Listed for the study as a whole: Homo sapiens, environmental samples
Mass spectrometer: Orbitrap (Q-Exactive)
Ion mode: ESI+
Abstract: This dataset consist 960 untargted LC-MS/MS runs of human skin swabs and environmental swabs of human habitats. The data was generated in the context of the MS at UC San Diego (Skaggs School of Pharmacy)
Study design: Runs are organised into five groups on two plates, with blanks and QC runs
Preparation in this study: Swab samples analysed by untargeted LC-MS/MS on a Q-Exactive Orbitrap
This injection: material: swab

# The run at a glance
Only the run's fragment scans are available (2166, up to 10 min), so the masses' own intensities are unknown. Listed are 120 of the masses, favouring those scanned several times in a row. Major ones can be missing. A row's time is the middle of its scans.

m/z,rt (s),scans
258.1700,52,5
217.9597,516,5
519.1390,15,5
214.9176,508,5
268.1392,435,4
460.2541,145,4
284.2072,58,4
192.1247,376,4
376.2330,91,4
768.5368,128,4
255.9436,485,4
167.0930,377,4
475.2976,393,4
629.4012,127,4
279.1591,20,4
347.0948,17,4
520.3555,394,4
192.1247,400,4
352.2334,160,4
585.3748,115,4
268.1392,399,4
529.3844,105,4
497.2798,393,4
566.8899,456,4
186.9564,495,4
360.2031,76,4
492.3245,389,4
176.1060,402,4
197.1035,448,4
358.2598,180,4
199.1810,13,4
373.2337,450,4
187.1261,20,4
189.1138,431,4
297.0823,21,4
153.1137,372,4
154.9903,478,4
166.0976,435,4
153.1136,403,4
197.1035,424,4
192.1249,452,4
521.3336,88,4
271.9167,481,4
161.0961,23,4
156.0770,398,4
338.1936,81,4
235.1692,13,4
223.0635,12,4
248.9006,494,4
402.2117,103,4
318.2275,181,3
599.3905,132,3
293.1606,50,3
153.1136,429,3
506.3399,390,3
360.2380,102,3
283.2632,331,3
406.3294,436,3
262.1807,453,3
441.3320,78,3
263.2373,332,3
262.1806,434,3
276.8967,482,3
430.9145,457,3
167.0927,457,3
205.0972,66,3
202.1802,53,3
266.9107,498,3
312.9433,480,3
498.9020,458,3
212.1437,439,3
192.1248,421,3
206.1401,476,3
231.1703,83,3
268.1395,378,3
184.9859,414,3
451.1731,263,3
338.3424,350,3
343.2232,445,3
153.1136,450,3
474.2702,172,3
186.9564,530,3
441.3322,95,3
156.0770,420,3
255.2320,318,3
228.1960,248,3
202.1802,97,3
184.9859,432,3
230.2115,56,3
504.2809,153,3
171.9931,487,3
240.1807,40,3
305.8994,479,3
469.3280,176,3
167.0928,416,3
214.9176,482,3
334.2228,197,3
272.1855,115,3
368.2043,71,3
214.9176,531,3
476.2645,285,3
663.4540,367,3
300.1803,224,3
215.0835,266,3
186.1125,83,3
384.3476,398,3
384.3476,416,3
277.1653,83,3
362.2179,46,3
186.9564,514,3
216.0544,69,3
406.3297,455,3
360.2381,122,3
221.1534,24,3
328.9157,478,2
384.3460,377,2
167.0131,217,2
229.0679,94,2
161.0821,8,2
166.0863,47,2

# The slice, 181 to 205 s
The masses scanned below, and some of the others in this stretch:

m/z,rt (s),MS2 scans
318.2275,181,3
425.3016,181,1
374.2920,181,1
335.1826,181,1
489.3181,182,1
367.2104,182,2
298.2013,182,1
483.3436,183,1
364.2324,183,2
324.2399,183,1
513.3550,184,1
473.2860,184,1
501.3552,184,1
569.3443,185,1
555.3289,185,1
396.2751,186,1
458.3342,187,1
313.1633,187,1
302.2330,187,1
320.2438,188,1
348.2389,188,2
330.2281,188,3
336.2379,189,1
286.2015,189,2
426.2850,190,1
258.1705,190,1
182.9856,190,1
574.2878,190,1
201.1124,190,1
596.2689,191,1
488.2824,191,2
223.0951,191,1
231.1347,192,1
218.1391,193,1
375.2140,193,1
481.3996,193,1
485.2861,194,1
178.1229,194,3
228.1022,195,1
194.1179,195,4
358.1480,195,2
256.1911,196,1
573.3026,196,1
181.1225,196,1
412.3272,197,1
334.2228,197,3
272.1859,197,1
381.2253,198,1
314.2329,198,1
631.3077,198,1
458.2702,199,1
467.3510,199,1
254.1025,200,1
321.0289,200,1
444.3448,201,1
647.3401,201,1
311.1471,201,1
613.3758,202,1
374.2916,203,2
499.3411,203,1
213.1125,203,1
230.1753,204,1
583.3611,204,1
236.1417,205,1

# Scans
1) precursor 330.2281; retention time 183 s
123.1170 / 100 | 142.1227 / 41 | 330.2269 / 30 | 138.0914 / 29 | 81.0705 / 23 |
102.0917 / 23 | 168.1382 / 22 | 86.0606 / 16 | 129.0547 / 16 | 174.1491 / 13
Ion formula probably C17H32NO5+. This scan alone may not settle the call.
Peak formulas, by exact mass: 81.0705 C6H9+; 86.0606 C4H8NO+; 102.0917 C5H12NO+; 129.0547 C6H9O3+; 138.0914 C8H12NO+; 142.1227 C8H16NO+; 168.1382 C10H18NO+; 174.1491 C9H20NO2+; 330.2269 C17H32NO5+ precursor

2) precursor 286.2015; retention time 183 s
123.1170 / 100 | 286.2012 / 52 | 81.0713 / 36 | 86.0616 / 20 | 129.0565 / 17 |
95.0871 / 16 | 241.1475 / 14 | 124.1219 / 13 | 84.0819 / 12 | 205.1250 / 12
Ion formula C15H28NO4+; adduct and structure open. This scan alone may not settle the call.

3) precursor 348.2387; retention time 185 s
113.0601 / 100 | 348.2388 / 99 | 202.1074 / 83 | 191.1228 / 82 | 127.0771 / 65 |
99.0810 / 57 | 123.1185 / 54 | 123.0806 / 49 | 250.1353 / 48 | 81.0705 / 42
Fragments with one fitting formula: 123.0806 C8H11O+, 113.0601 C6H9O2+, 99.0810 C6H11O+, 81.0705 C6H9+.

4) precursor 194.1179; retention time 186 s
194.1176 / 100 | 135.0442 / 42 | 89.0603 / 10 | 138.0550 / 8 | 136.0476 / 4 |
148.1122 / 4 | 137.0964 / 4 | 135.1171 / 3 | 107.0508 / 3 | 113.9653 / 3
Likely formula C11H15NO2 ([M+H]+, ion C11H16NO2+).
Peak formulas, by exact mass: 135.0442 C8H7O2+ (loss of C3H9N); 135.1171 C10H15+ (loss of CHNO2); 137.0964 C9H13O+ (loss of C2H3NO); 138.0550 C7H8NO2+ (loss of C4H8); 148.1122 C10H14N+ (loss of CH2O2); 194.1176 C11H16NO2+ precursor

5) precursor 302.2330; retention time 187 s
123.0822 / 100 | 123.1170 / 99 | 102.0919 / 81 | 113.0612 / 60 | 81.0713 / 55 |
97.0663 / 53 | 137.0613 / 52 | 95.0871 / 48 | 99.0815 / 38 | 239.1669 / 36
Ion formula C16H32NO4+; adduct and structure open.

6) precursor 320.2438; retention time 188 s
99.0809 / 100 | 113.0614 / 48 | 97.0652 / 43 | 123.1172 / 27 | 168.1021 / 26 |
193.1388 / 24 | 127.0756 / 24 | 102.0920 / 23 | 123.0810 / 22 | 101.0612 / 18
Ion formula probably C16H34NO5+. This scan alone may not settle the call.
Peak formulas, by exact mass: 97.0652 C6H9O+; 99.0809 C6H11O+; 123.0810 C8H11O+; 127.0756 C7H11O2+; 168.1021 C9H14NO2+

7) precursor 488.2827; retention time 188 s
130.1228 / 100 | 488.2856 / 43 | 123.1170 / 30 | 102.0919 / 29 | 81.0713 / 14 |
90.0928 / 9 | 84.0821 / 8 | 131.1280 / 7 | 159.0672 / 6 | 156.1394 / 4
Fragments with one fitting formula: 159.0672 C8H7N4+, 130.1228 C7H16NO+, 102.0919 C5H12NO+.

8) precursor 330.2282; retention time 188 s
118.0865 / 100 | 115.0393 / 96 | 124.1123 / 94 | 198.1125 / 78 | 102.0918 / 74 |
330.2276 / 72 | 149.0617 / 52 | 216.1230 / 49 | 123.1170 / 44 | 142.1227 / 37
Ion formula probably C17H32NO5+. This scan alone may not settle the call.
Peak formulas, by exact mass: 102.0918 C5H12NO+; 115.0393 C5H7O3+; 118.0865 C5H12NO2+; 124.1123 C8H14N+; 142.1227 C8H16NO+; 198.1125 C10H16NO3+; 216.1230 C10H18NO4+; 330.2276 C17H32NO5+ precursor

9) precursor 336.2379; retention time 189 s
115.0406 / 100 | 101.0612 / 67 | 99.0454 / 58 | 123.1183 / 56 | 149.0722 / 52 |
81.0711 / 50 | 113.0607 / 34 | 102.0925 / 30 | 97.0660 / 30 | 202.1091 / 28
Ion formula probably C16H34NO6+. Another ion of the same compound would help confirm this.

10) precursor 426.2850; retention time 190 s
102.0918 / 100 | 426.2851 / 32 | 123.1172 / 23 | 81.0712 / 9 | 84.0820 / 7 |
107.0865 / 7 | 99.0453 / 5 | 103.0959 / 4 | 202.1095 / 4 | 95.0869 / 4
Ion formula probably C23H40NO6+.
Peak formulas, by exact mass: 102.0918 C5H12NO+; 107.0865 C8H11+; 426.2851 C23H40NO6+ precursor
Chance of each structure for C23H39NO6 [M+H]+: COCC1OCC2(C)C(CCC3(C)C(CC(=O)N4CCCC4CO)C(O)CCC23)O1: 17%; none of these: 83%

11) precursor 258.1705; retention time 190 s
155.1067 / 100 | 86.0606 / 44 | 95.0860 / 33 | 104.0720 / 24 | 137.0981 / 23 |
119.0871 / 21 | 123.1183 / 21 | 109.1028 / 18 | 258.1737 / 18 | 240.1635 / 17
Ion formula C13H24NO4+; adduct and structure open. This scan alone may not settle the call.
Peak formulas, by exact mass: 86.0606 C4H8NO+; 95.0860 C7H11+; 155.1067 C9H15O2+

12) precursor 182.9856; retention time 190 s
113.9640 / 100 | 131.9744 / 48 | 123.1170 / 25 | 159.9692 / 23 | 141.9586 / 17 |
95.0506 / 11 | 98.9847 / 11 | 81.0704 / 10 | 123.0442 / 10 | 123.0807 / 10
Reads as inorganic or metal-containing ion.

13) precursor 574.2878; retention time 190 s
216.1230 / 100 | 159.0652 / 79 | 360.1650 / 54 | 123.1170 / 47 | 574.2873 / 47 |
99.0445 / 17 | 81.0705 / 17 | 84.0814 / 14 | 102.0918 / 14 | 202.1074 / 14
Ion formula probably C27H44NO12+.
Peak formulas, by exact mass: 81.0705 C6H9+; 84.0814 C5H10N+; 99.0445 C5H7O2+; 102.0918 C5H12NO+; 159.0652 C7H11O4+; 202.1074 C9H16NO4+; 216.1230 C10H18NO4+; 360.1650 C16H26NO8+; 574.2873 C27H44NO12+ precursor

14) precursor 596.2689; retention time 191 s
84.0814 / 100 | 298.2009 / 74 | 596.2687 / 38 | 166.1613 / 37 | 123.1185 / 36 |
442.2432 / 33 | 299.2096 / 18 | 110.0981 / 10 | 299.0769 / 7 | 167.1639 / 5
Ion formula probably C27H43NNaO12+. Another ion of the same compound would help confirm this.
Peak formulas, by exact mass: 84.0814 C5H10N+; 298.2009 C16H28NO4+; 299.0769 C13H15O8+; 596.2687 C27H43NNaO12+ precursor

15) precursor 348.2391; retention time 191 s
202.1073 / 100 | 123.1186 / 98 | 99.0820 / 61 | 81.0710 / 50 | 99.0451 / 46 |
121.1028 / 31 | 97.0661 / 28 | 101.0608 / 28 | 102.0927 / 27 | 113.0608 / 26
Unassigned.

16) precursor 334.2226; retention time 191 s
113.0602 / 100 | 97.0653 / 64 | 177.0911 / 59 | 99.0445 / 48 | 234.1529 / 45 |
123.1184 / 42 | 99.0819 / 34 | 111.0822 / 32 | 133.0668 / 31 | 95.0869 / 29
Ion formula probably C16H32NO6+. This scan alone may not settle the call.
Peak formulas, by exact mass: 97.0653 C6H9O+; 99.0445 C5H7O2+; 113.0602 C6H9O2+; 177.0911 C11H13O2+

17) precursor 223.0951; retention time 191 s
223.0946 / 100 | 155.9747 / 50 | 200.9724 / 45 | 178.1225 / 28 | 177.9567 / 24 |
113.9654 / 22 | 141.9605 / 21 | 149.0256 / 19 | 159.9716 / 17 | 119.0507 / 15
Likely formula C10H16O4 ([M+Na]+, ion C10H16NaO4+). Some main peaks are unassigned, so the spectrum may be mixed.

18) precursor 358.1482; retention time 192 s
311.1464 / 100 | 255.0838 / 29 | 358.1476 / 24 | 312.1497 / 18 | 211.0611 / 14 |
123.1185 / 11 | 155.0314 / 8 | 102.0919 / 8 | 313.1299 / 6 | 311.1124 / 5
Ranked ion formulas (unconfirmed): C20H24NO3S+ 0.10. Fragments with one fitting formula: 102.0919 C5H12NO+.

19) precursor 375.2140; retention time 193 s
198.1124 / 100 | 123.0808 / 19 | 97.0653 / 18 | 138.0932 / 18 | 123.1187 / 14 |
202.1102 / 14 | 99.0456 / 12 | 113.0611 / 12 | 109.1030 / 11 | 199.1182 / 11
Fragments with one fitting formula: 123.0808 C8H11O+, 97.0653 C6H9O+.

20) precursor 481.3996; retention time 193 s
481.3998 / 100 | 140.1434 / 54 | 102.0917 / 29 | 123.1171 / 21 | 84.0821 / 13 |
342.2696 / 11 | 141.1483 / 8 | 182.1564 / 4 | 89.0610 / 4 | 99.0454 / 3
Likely formula C28H52N2O4 ([M+H]+, ion C28H53N2O4+).
Peak formulas, by exact mass: 102.0917 C5H12NO+; 140.1434 C9H18N+; 481.3998 C28H53N2O4+ precursor
Chance of each structure for C28H52N2O4 [M+H]+: Bis(2,2,6,6-tetramethyl-4-piperidyl)sebacate, CC1(C)CC(OC(=O)CCCCCCCCC(=O)OC2CC(C)(C)NC(C)(C)C2)CC(C)(C)N1: 21%; CC1(C)CC(OC(=O)CCCCCCC(CC(=O)O)C2CC(C)(C)NC(C)(C)C2)CC(C)(C)N1: 4%; CCCCCCCC(C(=O)OC1CC(C)(C)NC(C)(C)C1)C(=O)OC1CC(C)(C)NC(C)(C)C1: 4%; bis(2,2,5,6-tetramethylpiperidin-4-yl) decanedioate, CC1NC(C)(C)CC(OC(=O)CCCCCCCCC(=O)OC2CC(C)(C)NC(C)C2C)C1C: 4%; CC1(C)CC(OC(=O)CCCCCCCCC2OOC23CC(C)(C)NC(C)(C)C3)CC(C)(C)N1: 3%; none of these: 64%

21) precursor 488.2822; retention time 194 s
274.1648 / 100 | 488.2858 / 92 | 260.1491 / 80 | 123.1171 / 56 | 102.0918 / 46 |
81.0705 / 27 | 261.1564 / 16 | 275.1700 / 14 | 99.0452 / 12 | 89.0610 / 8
Fragments with one fitting formula: 102.0918 C5H12NO+, 81.0705 C6H9+.

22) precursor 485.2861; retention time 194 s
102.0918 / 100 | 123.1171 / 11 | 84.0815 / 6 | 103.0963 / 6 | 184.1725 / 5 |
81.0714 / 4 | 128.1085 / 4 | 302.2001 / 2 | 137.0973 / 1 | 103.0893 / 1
Ranked ion formulas (unconfirmed): C24H41N2O8+ 0.32. Fragments with one fitting formula: 102.0918 C5H12NO+, 84.0815 C5H10N+.

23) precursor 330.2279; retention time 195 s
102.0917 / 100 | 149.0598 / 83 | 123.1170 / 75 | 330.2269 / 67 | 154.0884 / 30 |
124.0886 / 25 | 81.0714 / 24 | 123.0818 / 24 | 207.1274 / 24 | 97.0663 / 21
Ion formula probably C17H32NO5+. This scan alone may not settle the call.
Peak formulas, by exact mass: 102.0917 C5H12NO+; 149.0598 C9H9O2+; 330.2269 C17H32NO5+ precursor

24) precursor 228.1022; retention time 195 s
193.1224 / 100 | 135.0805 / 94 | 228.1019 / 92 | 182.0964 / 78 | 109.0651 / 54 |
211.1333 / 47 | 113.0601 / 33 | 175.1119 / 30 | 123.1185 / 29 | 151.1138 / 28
Ion formula probably C14H14NO2+. This scan alone may not settle the call.

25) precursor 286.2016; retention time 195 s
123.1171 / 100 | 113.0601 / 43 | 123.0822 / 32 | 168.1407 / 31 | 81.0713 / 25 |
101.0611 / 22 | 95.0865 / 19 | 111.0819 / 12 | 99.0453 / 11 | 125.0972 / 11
Fragments with one fitting formula: 113.0601 C6H9O2+.

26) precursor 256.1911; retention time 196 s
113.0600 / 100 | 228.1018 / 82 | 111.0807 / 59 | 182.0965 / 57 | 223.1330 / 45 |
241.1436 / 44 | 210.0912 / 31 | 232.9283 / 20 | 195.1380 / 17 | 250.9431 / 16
Likely formula C14H22O3 ([M+NH4]+, ion C14H26NO3+). Some main peaks are unassigned, so the spectrum may be mixed.

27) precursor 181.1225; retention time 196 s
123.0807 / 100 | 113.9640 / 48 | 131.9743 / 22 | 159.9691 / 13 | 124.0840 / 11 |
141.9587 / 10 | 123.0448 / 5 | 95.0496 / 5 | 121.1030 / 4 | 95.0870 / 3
Ion formula C11H17O2+; adduct and structure open. This scan alone may not settle the call. Some main peaks are unassigned, so the spectrum may be mixed.

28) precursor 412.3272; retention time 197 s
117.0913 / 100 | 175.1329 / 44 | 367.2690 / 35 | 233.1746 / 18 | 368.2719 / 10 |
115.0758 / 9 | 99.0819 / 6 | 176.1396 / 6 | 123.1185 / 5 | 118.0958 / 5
Losses from the precursor: C2H7N to 367.2690. Fragments with one fitting formula: 117.0913 C6H13O2+, 115.0758 C6H11O2+.

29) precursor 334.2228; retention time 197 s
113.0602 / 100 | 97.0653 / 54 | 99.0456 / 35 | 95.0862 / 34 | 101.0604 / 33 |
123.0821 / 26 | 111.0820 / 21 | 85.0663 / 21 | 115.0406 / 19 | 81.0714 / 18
Ion formula probably C16H32NO6+. This scan alone may not settle the call.
Peak formulas, by exact mass: 95.0862 C7H11+; 97.0653 C6H9O+; 101.0604 C5H9O2+; 113.0602 C6H9O2+

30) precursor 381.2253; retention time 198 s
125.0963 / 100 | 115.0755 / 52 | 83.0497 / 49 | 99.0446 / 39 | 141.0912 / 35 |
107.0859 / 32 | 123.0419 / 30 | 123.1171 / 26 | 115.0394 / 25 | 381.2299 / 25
Ranked ion formulas (unconfirmed): C19H34NaO6+ 0.13. Fragments with one fitting formula: 141.0912 C8H13O2+, 125.0963 C8H13O+, 115.0755 C6H11O2+, 115.0394 C5H7O3+, 107.0859 C8H11+, 99.0446 C5H7O2+, 83.0497 C5H7O+.

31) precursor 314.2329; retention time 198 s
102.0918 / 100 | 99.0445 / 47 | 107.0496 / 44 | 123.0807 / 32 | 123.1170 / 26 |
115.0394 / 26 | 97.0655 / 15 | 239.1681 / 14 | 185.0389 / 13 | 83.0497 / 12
Ion formula C17H32NO4+; adduct and structure open.
Peak formulas, by exact mass: 83.0497 C5H7O+; 97.0655 C6H9O+; 99.0445 C5H7O2+; 102.0918 C5H12NO+; 107.0496 C7H7O+; 115.0394 C5H7O3+; 123.0807 C8H11O+

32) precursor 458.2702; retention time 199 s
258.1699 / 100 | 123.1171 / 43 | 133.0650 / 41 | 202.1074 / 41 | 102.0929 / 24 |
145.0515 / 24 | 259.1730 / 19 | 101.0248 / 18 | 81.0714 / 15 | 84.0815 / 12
Fragments with one fitting formula: 145.0515 C7H5N4+, 84.0815 C5H10N+.

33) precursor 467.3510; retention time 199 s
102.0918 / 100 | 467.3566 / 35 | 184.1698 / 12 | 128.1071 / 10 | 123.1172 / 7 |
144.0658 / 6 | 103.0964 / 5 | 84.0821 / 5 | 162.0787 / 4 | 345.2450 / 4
Fragments with one fitting formula: 144.0658 C6H10NO3+, 128.1071 C7H14NO+, 102.0918 C5H12NO+.

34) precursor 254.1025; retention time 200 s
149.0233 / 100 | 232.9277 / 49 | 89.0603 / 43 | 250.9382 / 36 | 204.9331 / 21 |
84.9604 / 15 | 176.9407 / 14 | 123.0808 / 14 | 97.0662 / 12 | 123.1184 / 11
Likely formula C12H12O5 ([M+NH4]+, ion C12H16NO5+). Some main peaks are unassigned, so the spectrum may be mixed.

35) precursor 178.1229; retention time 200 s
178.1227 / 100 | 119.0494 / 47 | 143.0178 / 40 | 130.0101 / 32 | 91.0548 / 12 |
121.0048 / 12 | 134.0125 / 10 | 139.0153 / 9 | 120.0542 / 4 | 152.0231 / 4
Ion formula probably C11H16NO+.

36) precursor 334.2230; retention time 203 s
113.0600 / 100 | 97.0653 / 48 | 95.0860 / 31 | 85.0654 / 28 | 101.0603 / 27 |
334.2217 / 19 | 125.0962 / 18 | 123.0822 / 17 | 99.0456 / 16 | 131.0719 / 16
Ion formula probably C16H32NO6+. Another ion of the same compound would help confirm this.
Peak formulas, by exact mass: 85.0654 C5H9O+; 95.0860 C7H11+; 97.0653 C6H9O+; 101.0603 C5H9O2+; 113.0600 C6H9O2+; 125.0962 C8H13O+; 334.2217 C16H32NO6+ precursor

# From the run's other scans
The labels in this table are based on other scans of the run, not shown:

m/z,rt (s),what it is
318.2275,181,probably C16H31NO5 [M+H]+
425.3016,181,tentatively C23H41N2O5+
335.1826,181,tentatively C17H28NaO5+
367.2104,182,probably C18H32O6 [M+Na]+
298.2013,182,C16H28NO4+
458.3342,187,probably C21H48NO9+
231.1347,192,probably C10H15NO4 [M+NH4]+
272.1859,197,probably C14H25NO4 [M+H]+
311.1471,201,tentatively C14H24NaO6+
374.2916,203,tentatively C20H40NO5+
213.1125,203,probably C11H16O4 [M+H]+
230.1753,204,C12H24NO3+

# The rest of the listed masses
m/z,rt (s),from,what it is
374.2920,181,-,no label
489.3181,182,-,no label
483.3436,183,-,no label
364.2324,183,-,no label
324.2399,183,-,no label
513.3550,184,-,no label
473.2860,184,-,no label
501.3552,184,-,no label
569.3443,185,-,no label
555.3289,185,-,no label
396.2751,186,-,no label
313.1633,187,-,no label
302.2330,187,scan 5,probably C16H32NO4+
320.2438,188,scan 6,tentatively C16H34NO5+
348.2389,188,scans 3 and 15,no label
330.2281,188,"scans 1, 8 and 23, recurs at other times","tentatively C17H32NO5+ (perhaps background, or a peak's tail)"
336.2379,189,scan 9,tentatively C16H34NO6+
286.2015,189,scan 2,probably C15H28NO4+
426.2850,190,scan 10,tentatively C23H40NO6+
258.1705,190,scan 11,probably C13H24NO4+
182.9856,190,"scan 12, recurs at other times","probably an inorganic or metal-containing ion (perhaps background, or a peak's tail)"
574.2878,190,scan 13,tentatively C27H44NO12+
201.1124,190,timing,probably [M+H]+ of the molecule that gives 223.0951 (C10H16O4)
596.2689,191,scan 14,tentatively C27H43NNaO12+
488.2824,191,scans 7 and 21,no label
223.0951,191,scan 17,probably C10H16O4 [M+Na]+ (the spectrum may be mixed)
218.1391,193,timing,probably [M+NH4]+ of the molecule that gives 223.0951 (C10H16O4)
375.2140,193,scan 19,no label
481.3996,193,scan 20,probably C28H52N2O4 [M+H]+
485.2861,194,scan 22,no label
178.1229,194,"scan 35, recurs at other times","tentatively C11H16NO+ (perhaps background, or a peak's tail)"
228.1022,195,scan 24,tentatively C14H14NO2+
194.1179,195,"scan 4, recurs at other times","probably C11H15NO2 [M+H]+ (perhaps background, or a peak's tail)"
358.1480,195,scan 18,no label
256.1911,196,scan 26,probably C14H22O3 [M+NH4]+ (the spectrum may be mixed)
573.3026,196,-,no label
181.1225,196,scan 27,probably C11H17O2+ (the spectrum may be mixed)
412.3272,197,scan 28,no label
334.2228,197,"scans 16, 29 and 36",tentatively C16H32NO6+
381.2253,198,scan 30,no label
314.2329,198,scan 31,C17H32NO4+
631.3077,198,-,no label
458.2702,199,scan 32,no label
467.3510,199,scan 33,no label
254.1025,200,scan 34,probably C12H12O5 [M+NH4]+ (the spectrum may be mixed)
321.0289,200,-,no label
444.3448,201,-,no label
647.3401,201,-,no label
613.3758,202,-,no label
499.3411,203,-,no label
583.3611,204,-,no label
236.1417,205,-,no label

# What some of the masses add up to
- At 191 s, 3 masses probably come from one molecule, C10H16O4: 223.0951 [M+Na]+, 201.1124 [M+H]+ and 218.1391 [M+NH4]+.